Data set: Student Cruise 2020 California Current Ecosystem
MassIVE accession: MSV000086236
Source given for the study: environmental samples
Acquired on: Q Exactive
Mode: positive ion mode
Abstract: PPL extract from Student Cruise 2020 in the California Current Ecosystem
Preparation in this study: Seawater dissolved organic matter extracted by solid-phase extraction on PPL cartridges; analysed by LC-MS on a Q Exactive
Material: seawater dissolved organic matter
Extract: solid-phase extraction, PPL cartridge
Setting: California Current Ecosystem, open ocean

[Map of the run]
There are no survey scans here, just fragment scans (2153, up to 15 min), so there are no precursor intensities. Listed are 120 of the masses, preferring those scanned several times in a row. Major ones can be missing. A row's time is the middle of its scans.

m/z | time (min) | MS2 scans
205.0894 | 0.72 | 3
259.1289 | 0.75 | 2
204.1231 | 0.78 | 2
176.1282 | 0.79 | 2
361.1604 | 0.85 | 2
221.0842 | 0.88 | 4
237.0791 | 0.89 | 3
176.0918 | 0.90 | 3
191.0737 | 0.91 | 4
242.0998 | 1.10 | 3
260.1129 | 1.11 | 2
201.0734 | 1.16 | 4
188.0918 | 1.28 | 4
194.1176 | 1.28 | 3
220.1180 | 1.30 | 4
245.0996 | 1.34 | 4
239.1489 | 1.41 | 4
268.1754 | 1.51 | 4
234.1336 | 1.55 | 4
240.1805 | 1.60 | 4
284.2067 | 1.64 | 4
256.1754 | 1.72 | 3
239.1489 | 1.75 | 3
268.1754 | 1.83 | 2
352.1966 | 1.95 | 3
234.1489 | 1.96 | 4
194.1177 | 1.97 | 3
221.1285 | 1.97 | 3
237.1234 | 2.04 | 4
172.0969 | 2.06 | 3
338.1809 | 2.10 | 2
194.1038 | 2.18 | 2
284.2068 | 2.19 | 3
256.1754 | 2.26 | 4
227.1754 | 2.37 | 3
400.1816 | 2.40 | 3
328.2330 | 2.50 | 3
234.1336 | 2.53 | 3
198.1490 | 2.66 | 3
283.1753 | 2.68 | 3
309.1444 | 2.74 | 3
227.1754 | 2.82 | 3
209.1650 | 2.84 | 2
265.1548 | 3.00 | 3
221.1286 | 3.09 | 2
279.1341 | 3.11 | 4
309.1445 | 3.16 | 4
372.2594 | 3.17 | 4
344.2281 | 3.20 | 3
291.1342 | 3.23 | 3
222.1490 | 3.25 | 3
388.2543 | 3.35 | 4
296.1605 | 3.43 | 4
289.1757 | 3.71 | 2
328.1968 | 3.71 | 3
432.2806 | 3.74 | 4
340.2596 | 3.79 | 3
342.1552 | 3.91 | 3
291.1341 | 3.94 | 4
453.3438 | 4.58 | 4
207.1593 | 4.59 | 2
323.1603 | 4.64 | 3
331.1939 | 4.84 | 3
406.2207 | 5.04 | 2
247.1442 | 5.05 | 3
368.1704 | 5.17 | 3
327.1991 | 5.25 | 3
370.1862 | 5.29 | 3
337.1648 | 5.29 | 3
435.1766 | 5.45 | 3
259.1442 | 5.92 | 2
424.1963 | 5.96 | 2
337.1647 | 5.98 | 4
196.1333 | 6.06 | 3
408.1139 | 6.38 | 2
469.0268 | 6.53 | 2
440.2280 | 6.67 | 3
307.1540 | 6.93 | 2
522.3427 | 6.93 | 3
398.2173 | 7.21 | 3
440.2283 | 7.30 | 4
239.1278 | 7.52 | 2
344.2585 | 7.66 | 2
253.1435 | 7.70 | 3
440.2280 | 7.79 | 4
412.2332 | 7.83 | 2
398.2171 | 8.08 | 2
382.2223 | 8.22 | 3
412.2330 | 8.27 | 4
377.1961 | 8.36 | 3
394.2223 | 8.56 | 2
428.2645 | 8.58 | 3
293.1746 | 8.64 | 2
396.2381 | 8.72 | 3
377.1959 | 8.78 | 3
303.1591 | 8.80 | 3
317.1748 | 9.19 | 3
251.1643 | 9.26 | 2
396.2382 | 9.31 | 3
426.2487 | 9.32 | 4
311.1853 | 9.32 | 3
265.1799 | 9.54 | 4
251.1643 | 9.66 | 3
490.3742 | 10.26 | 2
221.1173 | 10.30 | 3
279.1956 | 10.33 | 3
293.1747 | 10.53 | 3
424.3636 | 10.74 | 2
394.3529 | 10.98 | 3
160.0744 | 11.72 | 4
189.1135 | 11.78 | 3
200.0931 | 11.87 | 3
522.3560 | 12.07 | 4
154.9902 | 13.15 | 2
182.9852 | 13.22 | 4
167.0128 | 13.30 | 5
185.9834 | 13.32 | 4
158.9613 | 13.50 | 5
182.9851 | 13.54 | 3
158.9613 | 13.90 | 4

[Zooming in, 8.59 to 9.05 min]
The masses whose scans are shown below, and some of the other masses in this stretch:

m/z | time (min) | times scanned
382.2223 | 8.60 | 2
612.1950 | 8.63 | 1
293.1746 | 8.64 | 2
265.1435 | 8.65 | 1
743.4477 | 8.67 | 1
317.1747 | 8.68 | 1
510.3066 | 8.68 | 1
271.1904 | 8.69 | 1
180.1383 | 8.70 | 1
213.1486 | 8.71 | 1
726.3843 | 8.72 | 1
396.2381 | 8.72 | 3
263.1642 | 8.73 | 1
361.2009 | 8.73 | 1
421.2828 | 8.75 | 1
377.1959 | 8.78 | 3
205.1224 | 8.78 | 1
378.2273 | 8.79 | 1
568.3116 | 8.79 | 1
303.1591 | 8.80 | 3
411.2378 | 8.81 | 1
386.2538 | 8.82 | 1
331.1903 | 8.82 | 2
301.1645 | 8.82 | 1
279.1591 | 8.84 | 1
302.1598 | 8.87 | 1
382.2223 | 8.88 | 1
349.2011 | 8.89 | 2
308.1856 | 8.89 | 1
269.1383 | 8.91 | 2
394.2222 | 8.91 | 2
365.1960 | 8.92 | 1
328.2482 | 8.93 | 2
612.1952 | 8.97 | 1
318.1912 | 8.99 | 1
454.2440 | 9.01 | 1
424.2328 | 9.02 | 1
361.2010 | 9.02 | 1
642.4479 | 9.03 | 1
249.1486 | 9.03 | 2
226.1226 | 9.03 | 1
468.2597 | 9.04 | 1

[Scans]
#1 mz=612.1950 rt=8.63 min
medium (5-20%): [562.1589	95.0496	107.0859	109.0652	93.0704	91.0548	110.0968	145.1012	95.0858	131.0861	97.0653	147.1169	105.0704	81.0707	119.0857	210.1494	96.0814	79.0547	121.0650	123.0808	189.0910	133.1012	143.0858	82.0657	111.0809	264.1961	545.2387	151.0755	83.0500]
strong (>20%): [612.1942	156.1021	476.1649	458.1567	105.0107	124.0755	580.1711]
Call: Losses from the precursor: CH4O to 580.1711. Low-mass fragments fit 156.1021 C8H14NO2+, 143.0858 C11H11+, 131.0861 C10H11+, 123.0808 C8H11O+, 121.0650 C8H9O+, 119.0857 C9H11+, 111.0809 C7H11O+, 110.0968 C7H12N+, 109.0652 C7H9O+, 107.0859 C8H11+, 105.0704 C8H9+, 97.0653 C6H9O+, 96.0814 C6H10N+, 95.0858 C7H11+, 95.0496 C6H7O+, 93.0704 C7H9+, 91.0548 C7H7+, 82.0657 C5H8N+, 79.0547 C6H7+. Formula: undetermined. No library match.

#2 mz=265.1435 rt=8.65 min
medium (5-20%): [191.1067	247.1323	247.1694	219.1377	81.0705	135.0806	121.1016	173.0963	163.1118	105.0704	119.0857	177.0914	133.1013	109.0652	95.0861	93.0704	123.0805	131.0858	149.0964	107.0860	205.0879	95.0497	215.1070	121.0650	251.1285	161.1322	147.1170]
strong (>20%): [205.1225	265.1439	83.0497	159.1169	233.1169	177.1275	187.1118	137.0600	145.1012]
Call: Ion formula C15H21O4+; adduct and structure open.
Annotated peaks: 265.1439 C15H21O4+ (precursor); 251.1285 C14H19O4+ loss of CH2; 215.1070 C14H15O2+; 205.1225 C13H17O2+ loss of C2H4O2; 191.1067 C12H15O2+ loss of C3H6O2; 187.1118 C13H15O+ loss of C2H6O3; 177.1275 C12H17O+ loss of C3H4O3; 177.0914 C11H13O2+ loss of C4H8O2; 173.0963 C12H13O+ loss of C3H8O3; 163.1118 C11H15O+; 161.1322 C12H17+; 159.1169 C12H15+; 149.0964 C10H13O+; 147.1170 C11H15+; 137.0600 C8H9O2+; 135.0806 C9H11O+; 131.0858 C10H11+; 123.0805 C8H11O+; 121.0650 C8H9O+; 119.0857 C9H11+; 109.0652 C7H9O+; 107.0860 C8H11+; 105.0704 C8H9+; 95.0861 C7H11+; 95.0497 C6H7O+; 93.0704 C7H9+; 83.0497 C5H7O+; 81.0705 C6H9+

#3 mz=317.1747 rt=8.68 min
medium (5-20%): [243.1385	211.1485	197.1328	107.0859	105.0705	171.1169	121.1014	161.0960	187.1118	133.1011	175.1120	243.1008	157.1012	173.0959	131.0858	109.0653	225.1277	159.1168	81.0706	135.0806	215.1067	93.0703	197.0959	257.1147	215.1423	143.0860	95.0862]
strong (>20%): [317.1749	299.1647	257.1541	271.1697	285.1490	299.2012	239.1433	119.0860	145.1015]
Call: Ion formula C19H25O4+; adduct and structure open.
Annotated peaks: 317.1749 C19H25O4+ (precursor); 299.1647 C19H23O3+ loss of H2O; 285.1490 C18H21O3+ loss of CH4O; 271.1697 C18H23O2+ loss of CH2O2; 257.1541 C17H21O2+ loss of C2H4O2; 243.1385 C16H19O2+ loss of C3H6O2; 239.1433 C17H19O+ loss of C2H6O3; 225.1277 C16H17O+ loss of C3H8O3; 215.1067 C14H15O2+; 211.1485 C16H19+; 197.1328 C15H17+; 197.0959 C14H13O+; 187.1118 C13H15O+; 175.1120 C12H15O+; 173.0959 C12H13O+; 171.1169 C13H15+; 161.0960 C11H13O+; 159.1168 C12H15+; 157.1012 C12H13+; 143.0860 C11H11+; 135.0806 C9H11O+; 131.0858 C10H11+; 119.0860 C9H11+; 109.0653 C7H9O+; 107.0859 C8H11+; 105.0705 C8H9+; 95.0862 C7H11+; 93.0703 C7H9+; 81.0706 C6H9+

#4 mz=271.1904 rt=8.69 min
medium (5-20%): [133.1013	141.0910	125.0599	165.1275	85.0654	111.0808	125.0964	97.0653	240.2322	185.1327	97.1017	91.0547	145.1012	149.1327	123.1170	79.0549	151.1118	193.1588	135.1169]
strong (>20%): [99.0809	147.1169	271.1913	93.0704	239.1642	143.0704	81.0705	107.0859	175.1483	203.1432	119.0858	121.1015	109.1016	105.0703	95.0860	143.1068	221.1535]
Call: C15H27O4+; most likely C15H26O4 as [M+H]+. No structure assigned.
Annotated peaks: 271.1913 C15H27O4+ (precursor); 239.1642 C14H23O3+ loss of CH4O; 221.1535 C14H21O2+; 203.1432 C14H19O+; 193.1588 C13H21O+ loss of C2H6O3; 185.1327 C14H17+; 175.1483 C13H19+; 165.1275 C11H17O+; 151.1118 C10H15O+; 149.1327 C11H17+; 147.1169 C11H15+; 143.1068 C8H15O2+; 143.0704 C7H11O3+; 141.0910 C8H13O2+; 135.1169 C10H15+; 125.0964 C8H13O+; 125.0599 C7H9O2+; 123.1170 C9H15+; 119.0858 C9H11+; 111.0808 C7H11O+; 109.1016 C8H13+; 107.0859 C8H11+; 105.0703 C8H9+; 99.0809 C6H11O+; 97.1017 C7H13+; 97.0653 C6H9O+; 95.0860 C7H11+; 93.0704 C7H9+; 91.0547 C7H7+; 85.0654 C5H9O+; 81.0705 C6H9+; 79.0549 C6H7+

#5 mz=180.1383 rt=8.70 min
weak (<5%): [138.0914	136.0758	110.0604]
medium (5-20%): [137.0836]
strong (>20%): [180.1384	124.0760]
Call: Ion formula C11H18NO+; adduct and structure open.
Annotated peaks: 180.1384 C11H18NO+ (precursor); 138.0914 C8H12NO+ loss of C3H6; 137.0836 C8H11NO+•; 136.0758 C8H10NO+ loss of C3H8; 124.0760 C7H10NO+ loss of C4H8; 110.0604 C6H8NO+ loss of C5H10

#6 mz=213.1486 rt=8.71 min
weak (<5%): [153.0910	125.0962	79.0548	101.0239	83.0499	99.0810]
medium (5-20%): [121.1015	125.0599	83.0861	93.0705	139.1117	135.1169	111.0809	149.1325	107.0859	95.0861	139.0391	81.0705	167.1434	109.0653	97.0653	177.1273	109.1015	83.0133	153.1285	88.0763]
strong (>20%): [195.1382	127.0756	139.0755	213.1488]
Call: C12H21O3+; most likely C12H20O3 as [M+H]+. No structure assigned.
Annotated peaks: 213.1488 C12H21O3+ (precursor); 195.1382 C12H19O2+ loss of H2O; 177.1273 C12H17O+ loss of 2 H2O; 167.1434 C11H19O+ loss of CH2O2; 153.1285 C10H17O+ loss of C2H4O2; 153.0910 C9H13O2+ loss of C3H8O; 149.1325 C11H17+ loss of CH2O2 + H2O; 139.1117 C9H15O+ loss of C3H6O2; 139.0755 C8H11O2+ loss of C4H10O; 135.1169 C10H15+ loss of C2H6O3; 127.0756 C7H11O2+ loss of C5H10O; 125.0962 C8H13O+ loss of C4H8O2; 125.0599 C7H9O2+ loss of C5H12O; 111.0809 C7H11O+; 109.1015 C8H13+; 109.0653 C7H9O+; 107.0859 C8H11+; 101.0239 C4H5O3+; 99.0810 C6H11O+; 97.0653 C6H9O+; 95.0861 C7H11+; 93.0705 C7H9+; 83.0861 C6H11+; 83.0499 C5H7O+; 83.0133 C4H3O2+; 81.0705 C6H9+; 79.0548 C6H7+

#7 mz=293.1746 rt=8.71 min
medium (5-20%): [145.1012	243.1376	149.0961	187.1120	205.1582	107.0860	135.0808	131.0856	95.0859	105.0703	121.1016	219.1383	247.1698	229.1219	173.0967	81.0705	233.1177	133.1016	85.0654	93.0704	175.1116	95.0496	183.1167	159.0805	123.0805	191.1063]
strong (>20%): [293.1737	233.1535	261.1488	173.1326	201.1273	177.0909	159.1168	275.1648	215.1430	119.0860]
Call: Losses from the precursor: H2O to 275.1648, CH4O to 261.1488, CH2O2 to 247.1698, C2H4O2 to 233.1535. Low-mass fragments fit 159.0805 C11H11O+, 135.0808 C9H11O+, 131.0856 C10H11+, 123.0805 C8H11O+, 119.0860 C9H11+, 107.0860 C8H11+, 105.0703 C8H9+, 95.0859 C7H11+, 95.0496 C6H7O+, 93.0704 C7H9+, 85.0654 C5H9O+, 81.0705 C6H9+. Formula: undetermined. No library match.

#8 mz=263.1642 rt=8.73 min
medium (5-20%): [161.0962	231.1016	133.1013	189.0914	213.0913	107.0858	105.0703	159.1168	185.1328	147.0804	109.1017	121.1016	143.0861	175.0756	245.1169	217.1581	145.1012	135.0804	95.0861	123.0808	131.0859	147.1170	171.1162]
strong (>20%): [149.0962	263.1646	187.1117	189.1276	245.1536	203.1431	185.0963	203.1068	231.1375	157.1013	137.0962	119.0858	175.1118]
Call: C16H23O3+; most likely C16H22O3 as [M+H]+. No structure assigned.
Annotated peaks: 263.1646 C16H23O3+ (precursor); 245.1536 C16H21O2+ loss of H2O; 203.1431 C14H19O+ loss of C2H4O2; 203.1068 C13H15O2+ loss of C3H8O; 189.1276 C13H17O+ loss of C3H6O2; 189.0914 C12H13O2+ loss of C4H10O; 187.1117 C13H15O+ loss of C3H8O2; 185.1328 C14H17+ loss of C2H6O3; 185.0963 C13H13O+; 175.1118 C12H15O+ loss of C4H8O2; 175.0756 C11H11O2+ loss of C5H12O; 161.0962 C11H13O+; 159.1168 C12H15+; 157.1013 C12H13+; 149.0962 C10H13O+; 147.1170 C11H15+; 147.0804 C10H11O+; 143.0861 C11H11+; 137.0962 C9H13O+; 135.0804 C9H11O+; 131.0859 C10H11+; 123.0808 C8H11O+; 119.0858 C9H11+; 109.1017 C8H13+; 107.0858 C8H11+; 105.0703 C8H9+; 95.0861 C7H11+

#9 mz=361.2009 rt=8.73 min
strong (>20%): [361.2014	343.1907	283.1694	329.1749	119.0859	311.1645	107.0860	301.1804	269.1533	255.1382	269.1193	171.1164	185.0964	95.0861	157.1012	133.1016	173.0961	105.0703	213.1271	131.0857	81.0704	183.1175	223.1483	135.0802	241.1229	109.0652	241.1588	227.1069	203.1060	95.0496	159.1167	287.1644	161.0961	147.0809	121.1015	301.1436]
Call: Ion formula C21H29O5+; adduct and structure open.
Annotated peaks: 361.2014 C21H29O5+ (precursor); 343.1907 C21H27O4+ loss of H2O; 329.1749 C20H25O4+ loss of CH4O; 311.1645 C20H23O3+; 301.1804 C19H25O3+ loss of C2H4O2; 301.1436 C18H21O4+ loss of C3H8O; 287.1644 C18H23O3+ loss of C3H6O2; 283.1694 C19H23O2+ loss of C2H6O3; 255.1382 C17H19O2+; 241.1588 C17H21O+; 241.1229 C16H17O2+; 227.1069 C15H15O2+; 223.1483 C17H19+; 185.0964 C13H13O+; 183.1175 C14H15+; 173.0961 C12H13O+; 161.0961 C11H13O+; 159.1167 C12H15+; 157.1012 C12H13+; 147.0809 C10H11O+; 135.0802 C9H11O+; 131.0857 C10H11+; 119.0859 C9H11+; 109.0652 C7H9O+; 107.0860 C8H11+; 105.0703 C8H9+; 95.0861 C7H11+; 95.0496 C6H7O+; 81.0704 C6H9+

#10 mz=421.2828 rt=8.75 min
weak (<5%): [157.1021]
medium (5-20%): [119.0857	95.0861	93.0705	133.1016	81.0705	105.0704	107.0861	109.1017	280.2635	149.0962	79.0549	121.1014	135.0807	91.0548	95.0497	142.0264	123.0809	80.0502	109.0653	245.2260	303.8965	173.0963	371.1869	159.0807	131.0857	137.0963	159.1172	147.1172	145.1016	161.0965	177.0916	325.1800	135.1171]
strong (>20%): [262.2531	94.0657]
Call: C20H42N2O5P+; most likely C20H41N2O5P as [M+H]+. No structure assigned. Likely class: Organic phosphoric acids and derivatives.
Structure candidates for C20H41N2O5P [M+H]+, most likely first: CCCCCCCCCC=CCCC=CC(O)C(N)COP(=O)(O)OCCN (in silico), p=16%; none of these, p=84%
Annotated peaks: 280.2635 C18H34NO+; 262.2531 C18H32N+; 177.0916 C11H13O2+; 173.0963 C12H13O+; 161.0965 C11H13O+; 159.1172 C12H15+; 159.0807 C11H11O+; 157.1021 C12H13+; 149.0962 C10H13O+; 147.1172 C11H15+; 142.0264 C2H9NO4P+; 137.0963 C9H13O+; 135.1171 C10H15+; 135.0807 C9H11O+; 131.0857 C10H11+; 123.0809 C8H11O+; 119.0857 C9H11+; 109.1017 C8H13+; 109.0653 C7H9O+; 107.0861 C8H11+; 105.0704 C8H9+; 95.0861 C7H11+; 95.0497 C6H7O+; 94.0657 C6H8N+; 93.0705 C7H9+; 91.0548 C7H7+; 81.0705 C6H9+; 80.0502 C5H6N+; 79.0549 C6H7+

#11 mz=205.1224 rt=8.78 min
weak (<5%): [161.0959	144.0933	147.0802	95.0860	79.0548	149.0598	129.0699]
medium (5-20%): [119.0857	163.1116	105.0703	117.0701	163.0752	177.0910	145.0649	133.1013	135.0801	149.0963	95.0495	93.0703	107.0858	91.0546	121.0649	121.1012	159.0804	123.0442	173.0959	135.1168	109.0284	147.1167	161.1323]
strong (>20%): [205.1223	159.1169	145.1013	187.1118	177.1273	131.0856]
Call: Ion formula C13H17O2+; adduct and structure open.
Annotated peaks: 205.1223 C13H17O2+ (precursor); 187.1118 C13H15O+ loss of H2O; 177.1273 C12H17O+ loss of CO; 177.0910 C11H13O2+ loss of C2H4; 173.0959 C12H13O+ loss of CH4O; 163.1116 C11H15O+ loss of C2H2O; 163.0752 C10H11O2+ loss of C3H6; 161.1323 C12H17+ loss of CO2; 161.0959 C11H13O+ loss of C2H4O; 159.1169 C12H15+ loss of CH2O2; 159.0804 C11H11O+ loss of C2H6O; 149.0963 C10H13O+ loss of C3H4O; 149.0598 C9H9O2+ loss of C4H8; 147.1167 C11H15+ loss of C2H2O2; 147.0802 C10H11O+ loss of C3H6O; 145.0649 C10H9O+ loss of C3H8O; 135.1168 C10H15+ loss of C3H2O2; 135.0801 C9H11O+ loss of C4H6O; 131.0856 C10H11+ loss of C3H6O2; 129.0699 C10H9+ loss of C3H8O2; 123.0442 C7H7O2+ loss of C6H10; 121.0649 C8H9O+ loss of C5H8O; 119.0857 C9H11+ loss of C4H6O2; 117.0701 C9H9+ loss of C4H8O2; 109.0284 C6H5O2+ loss of C7H12; 107.0858 C8H11+ loss of C5H6O2; 105.0703 C8H9+; 95.0860 C7H11+; 95.0495 C6H7O+; 93.0703 C7H9+; 91.0546 C7H7+; 79.0548 C6H7+

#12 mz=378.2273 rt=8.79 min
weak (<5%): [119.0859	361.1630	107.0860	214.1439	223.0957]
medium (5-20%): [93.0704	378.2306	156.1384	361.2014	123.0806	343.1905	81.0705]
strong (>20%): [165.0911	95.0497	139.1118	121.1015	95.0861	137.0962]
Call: C21H32NO5+; most likely C21H28O5 as [M+NH4]+. No structure assigned.
Annotated peaks: 378.2306 C21H32NO5+ (precursor); 361.2014 C21H29O5+ loss of NH3; 214.1439 C11H20NO3+; 165.0911 C10H13O2+; 156.1384 C9H18NO+; 139.1118 C9H15O+; 137.0962 C9H13O+; 123.0806 C8H11O+; 119.0859 C9H11+; 107.0860 C8H11+; 95.0861 C7H11+; 95.0497 C6H7O+; 93.0704 C7H9+; 81.0705 C6H9+

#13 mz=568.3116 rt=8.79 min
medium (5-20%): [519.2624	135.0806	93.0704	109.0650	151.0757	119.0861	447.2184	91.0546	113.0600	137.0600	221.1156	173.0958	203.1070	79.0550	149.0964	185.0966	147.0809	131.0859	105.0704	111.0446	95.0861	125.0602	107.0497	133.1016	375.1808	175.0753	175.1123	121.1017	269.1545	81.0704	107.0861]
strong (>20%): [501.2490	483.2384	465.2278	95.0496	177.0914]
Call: C29H46NO10+; most likely C29H42O10 as [M+NH4]+. No structure assigned.
Annotated peaks: 501.2490 C28H37O8+; 483.2384 C28H35O7+; 465.2278 C28H33O6+; 375.1808 C21H27O6+; 269.1545 C18H21O2+; 203.1070 C13H15O2+; 185.0966 C13H13O+; 177.0914 C11H13O2+; 175.1123 C12H15O+; 175.0753 C11H11O2+; 173.0958 C12H13O+; 151.0757 C9H11O2+; 149.0964 C10H13O+; 147.0809 C10H11O+; 137.0600 C8H9O2+; 135.0806 C9H11O+; 131.0859 C10H11+; 125.0602 C7H9O2+; 119.0861 C9H11+; 113.0600 C6H9O2+; 111.0446 C6H7O2+; 109.0650 C7H9O+; 107.0861 C8H11+; 107.0497 C7H7O+; 105.0704 C8H9+; 95.0861 C7H11+; 95.0496 C6H7O+; 93.0704 C7H9+; 91.0546 C7H7+; 81.0704 C6H9+; 79.0550 C6H7+

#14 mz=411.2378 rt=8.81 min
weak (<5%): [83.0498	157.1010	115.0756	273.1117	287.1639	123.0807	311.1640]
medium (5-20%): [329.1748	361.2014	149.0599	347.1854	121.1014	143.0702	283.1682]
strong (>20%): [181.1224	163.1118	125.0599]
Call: C22H35O7+; most likely C22H34O7 as [M+H]+. No structure assigned.
Annotated peaks: 361.2014 C21H29O5+; 181.1224 C11H17O2+; 163.1118 C11H15O+; 157.1010 C12H13+; 149.0599 C9H9O2+; 143.0702 C7H11O3+; 125.0599 C7H9O2+; 123.0807 C8H11O+; 115.0756 C6H11O2+; 83.0498 C5H7O+

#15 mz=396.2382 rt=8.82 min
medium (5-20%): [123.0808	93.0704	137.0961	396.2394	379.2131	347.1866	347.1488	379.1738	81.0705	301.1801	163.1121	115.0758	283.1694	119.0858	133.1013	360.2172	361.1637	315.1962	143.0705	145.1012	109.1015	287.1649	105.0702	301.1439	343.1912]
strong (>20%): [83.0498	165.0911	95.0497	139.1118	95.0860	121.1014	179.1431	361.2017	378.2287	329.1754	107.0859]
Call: Ion formula C21H34NO6+; adduct and structure open.
Annotated peaks: 396.2394 C21H34NO6+ (precursor); 379.2131 C21H31O6+ loss of NH3; 378.2287 C21H32NO5+ loss of H2O; 361.2017 C21H29O5+ loss of H2O + NH3; 360.2172 C21H30NO4+ loss of 2 H2O; 347.1866 C20H27O5+; 343.1912 C21H27O4+ loss of 2 H2O + NH3; 329.1754 C20H25O4+; 315.1962 C20H27O3+; 301.1801 C19H25O3+; 301.1439 C18H21O4+; 287.1649 C18H23O3+; 283.1694 C19H23O2+; 179.1431 C12H19O+; 165.0911 C10H13O2+; 163.1121 C11H15O+; 143.0705 C7H11O3+; 139.1118 C9H15O+; 137.0961 C9H13O+; 123.0808 C8H11O+; 119.0858 C9H11+; 115.0758 C6H11O2+; 109.1015 C8H13+; 107.0859 C8H11+; 105.0702 C8H9+; 95.0860 C7H11+; 95.0497 C6H7O+; 93.0704 C7H9+; 83.0498 C5H7O+; 81.0705 C6H9+

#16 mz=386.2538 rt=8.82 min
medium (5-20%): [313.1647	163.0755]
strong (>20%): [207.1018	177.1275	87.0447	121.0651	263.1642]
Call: [M+NH4]+ of C20H32O6, probably Cc1cc(CCC(=O)OCCOCCOCCO)cc(C(C)(C)C)c1O.
Structure candidates for C20H32O6 [M+NH4]+, most likely first: Cc1cc(CCC(=O)OCCOCCOCCO)cc(C(C)(C)C)c1O, p=79%; none of these, p=21%
Annotated peaks: 313.1647 C16H25O6+ loss of C4H11N; 207.1018 C12H15O3+; 177.1275 C12H17O+; 163.0755 C10H11O2+; 121.0651 C8H9O+; 87.0447 C4H7O2+

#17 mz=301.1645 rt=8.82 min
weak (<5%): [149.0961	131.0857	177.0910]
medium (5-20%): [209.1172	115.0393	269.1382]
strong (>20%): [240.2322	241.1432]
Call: C15H25O6+; most likely C15H24O6 as [M+H]+. No structure assigned. Much of the strong signal is not assigned to this ion.

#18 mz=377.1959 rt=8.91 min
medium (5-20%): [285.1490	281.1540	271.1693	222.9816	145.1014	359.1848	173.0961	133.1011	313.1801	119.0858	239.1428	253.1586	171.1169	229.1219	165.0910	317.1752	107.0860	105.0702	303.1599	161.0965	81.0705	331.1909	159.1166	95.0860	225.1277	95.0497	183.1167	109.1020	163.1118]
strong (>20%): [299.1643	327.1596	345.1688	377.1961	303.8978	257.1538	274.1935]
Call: C21H29O6+; most likely C21H28O6 as [M+H]+. No structure assigned. Likely class: Prenol lipids.
Annotated peaks: 377.1961 C21H29O6+ (precursor); 331.1909 C20H27O4+ loss of CH2O2; 327.1596 C20H23O4+; 317.1752 C19H25O4+ loss of C2H4O2; 313.1801 C20H25O3+ loss of CH2O2 + H2O; 303.1599 C18H23O4+ loss of C3H6O2; 299.1643 C19H23O3+ loss of C2H6O3; 285.1490 C18H21O3+ loss of C3H8O3; 281.1540 C19H21O2+; 274.1935 C18H26O2+•; 271.1693 C18H23O2+; 257.1538 C17H21O2+; 253.1586 C18H21O+; 225.1277 C16H17O+; 183.1167 C14H15+; 173.0961 C12H13O+; 171.1169 C13H15+; 165.0910 C10H13O2+; 163.1118 C11H15O+; 161.0965 C11H13O+; 159.1166 C12H15+; 119.0858 C9H11+; 109.1020 C8H13+; 107.0860 C8H11+; 105.0702 C8H9+; 95.0860 C7H11+; 95.0497 C6H7O+; 81.0705 C6H9+

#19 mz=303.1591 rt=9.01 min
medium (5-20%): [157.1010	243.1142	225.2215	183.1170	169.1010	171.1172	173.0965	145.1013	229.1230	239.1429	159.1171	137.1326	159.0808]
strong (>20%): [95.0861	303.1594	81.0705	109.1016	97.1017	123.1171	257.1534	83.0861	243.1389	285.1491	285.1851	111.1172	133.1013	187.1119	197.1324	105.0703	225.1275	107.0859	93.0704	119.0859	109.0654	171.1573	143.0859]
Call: Ion formula C18H23O4+; adduct and structure open.
Annotated peaks: 303.1594 C18H23O4+ (precursor); 285.1491 C18H21O3+ loss of H2O; 243.1389 C16H19O2+ loss of C2H4O2; 239.1429 C17H19O+ loss of CH2O2 + H2O; 229.1230 C15H17O2+ loss of C3H6O2; 225.1275 C16H17O+ loss of C2H6O3; 197.1324 C15H17+; 187.1119 C13H15O+; 183.1170 C14H15+; 173.0965 C12H13O+; 171.1172 C13H15+; 169.1010 C13H13+; 159.1171 C12H15+; 159.0808 C11H11O+; 157.1010 C12H13+; 143.0859 C11H11+; 137.1326 C10H17+; 123.1171 C9H15+; 119.0859 C9H11+; 111.1172 C8H15+; 109.1016 C8H13+; 109.0654 C7H9O+; 107.0859 C8H11+; 105.0703 C8H9+; 97.1017 C7H13+; 95.0861 C7H11+; 93.0704 C7H9+; 83.0861 C6H11+; 81.0705 C6H9+

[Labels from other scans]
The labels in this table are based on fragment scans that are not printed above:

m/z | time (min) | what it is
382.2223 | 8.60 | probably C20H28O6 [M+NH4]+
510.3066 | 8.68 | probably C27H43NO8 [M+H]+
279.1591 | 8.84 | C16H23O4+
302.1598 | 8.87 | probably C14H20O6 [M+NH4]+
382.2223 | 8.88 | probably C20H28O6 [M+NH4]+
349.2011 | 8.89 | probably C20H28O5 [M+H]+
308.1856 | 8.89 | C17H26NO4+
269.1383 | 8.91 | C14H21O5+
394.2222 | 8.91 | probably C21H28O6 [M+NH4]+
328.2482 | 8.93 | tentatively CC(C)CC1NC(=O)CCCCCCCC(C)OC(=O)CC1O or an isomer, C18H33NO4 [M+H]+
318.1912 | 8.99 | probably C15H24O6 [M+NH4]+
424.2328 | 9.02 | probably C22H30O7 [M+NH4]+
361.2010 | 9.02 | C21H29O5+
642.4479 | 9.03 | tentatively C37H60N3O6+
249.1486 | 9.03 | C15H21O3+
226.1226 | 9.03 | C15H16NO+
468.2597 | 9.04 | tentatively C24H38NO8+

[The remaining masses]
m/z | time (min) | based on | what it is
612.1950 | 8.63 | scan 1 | unassigned
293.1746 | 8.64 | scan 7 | unassigned
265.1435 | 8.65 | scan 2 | C15H21O4+
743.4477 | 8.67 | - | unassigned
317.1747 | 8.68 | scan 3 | C19H25O4+
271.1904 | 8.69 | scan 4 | probably C15H26O4 [M+H]+
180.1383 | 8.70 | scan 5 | C11H18NO+
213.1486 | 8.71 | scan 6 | probably C12H20O3 [M+H]+
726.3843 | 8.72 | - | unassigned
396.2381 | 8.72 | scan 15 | C21H34NO6+
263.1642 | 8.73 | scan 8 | probably C16H22O3 [M+H]+
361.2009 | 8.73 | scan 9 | C21H29O5+
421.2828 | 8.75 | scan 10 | probably C20H41N2O5P [M+H]+
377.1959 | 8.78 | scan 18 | probably C21H28O6 [M+H]+
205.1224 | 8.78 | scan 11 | C13H17O2+
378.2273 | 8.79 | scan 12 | probably C21H28O5 [M+NH4]+
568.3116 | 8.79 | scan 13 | probably C29H42O10 [M+NH4]+
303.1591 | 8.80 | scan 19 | C18H23O4+
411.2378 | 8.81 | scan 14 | probably C22H34O7 [M+H]+
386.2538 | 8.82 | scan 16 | likely Cc1cc(CCC(=O)OCCOCCOCCO)cc(C(C)(C)C)c1O, C20H32O6 [M+NH4]+, usually a lab contaminant
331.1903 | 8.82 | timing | probably [M+H-H2O]+ of the molecule that gives 349.2011 (C20H28O5)
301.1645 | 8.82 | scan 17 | probably C15H24O6 [M+H]+ (the spectrum may be mixed)
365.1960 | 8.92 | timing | probably [M+H]+ of the molecule that gives 382.2223 (C20H28O6)
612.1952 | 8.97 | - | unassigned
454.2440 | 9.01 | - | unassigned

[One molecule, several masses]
- At 8.88 min, 2 masses probably come from one molecule, C20H28O6: 382.2223 [M+NH4]+ and 365.1960 [M+H]+.
- At 8.89 min, 2 masses probably come from one molecule, C20H28O5: 349.2011 [M+H]+ and 331.1903 [M+H-H2O]+.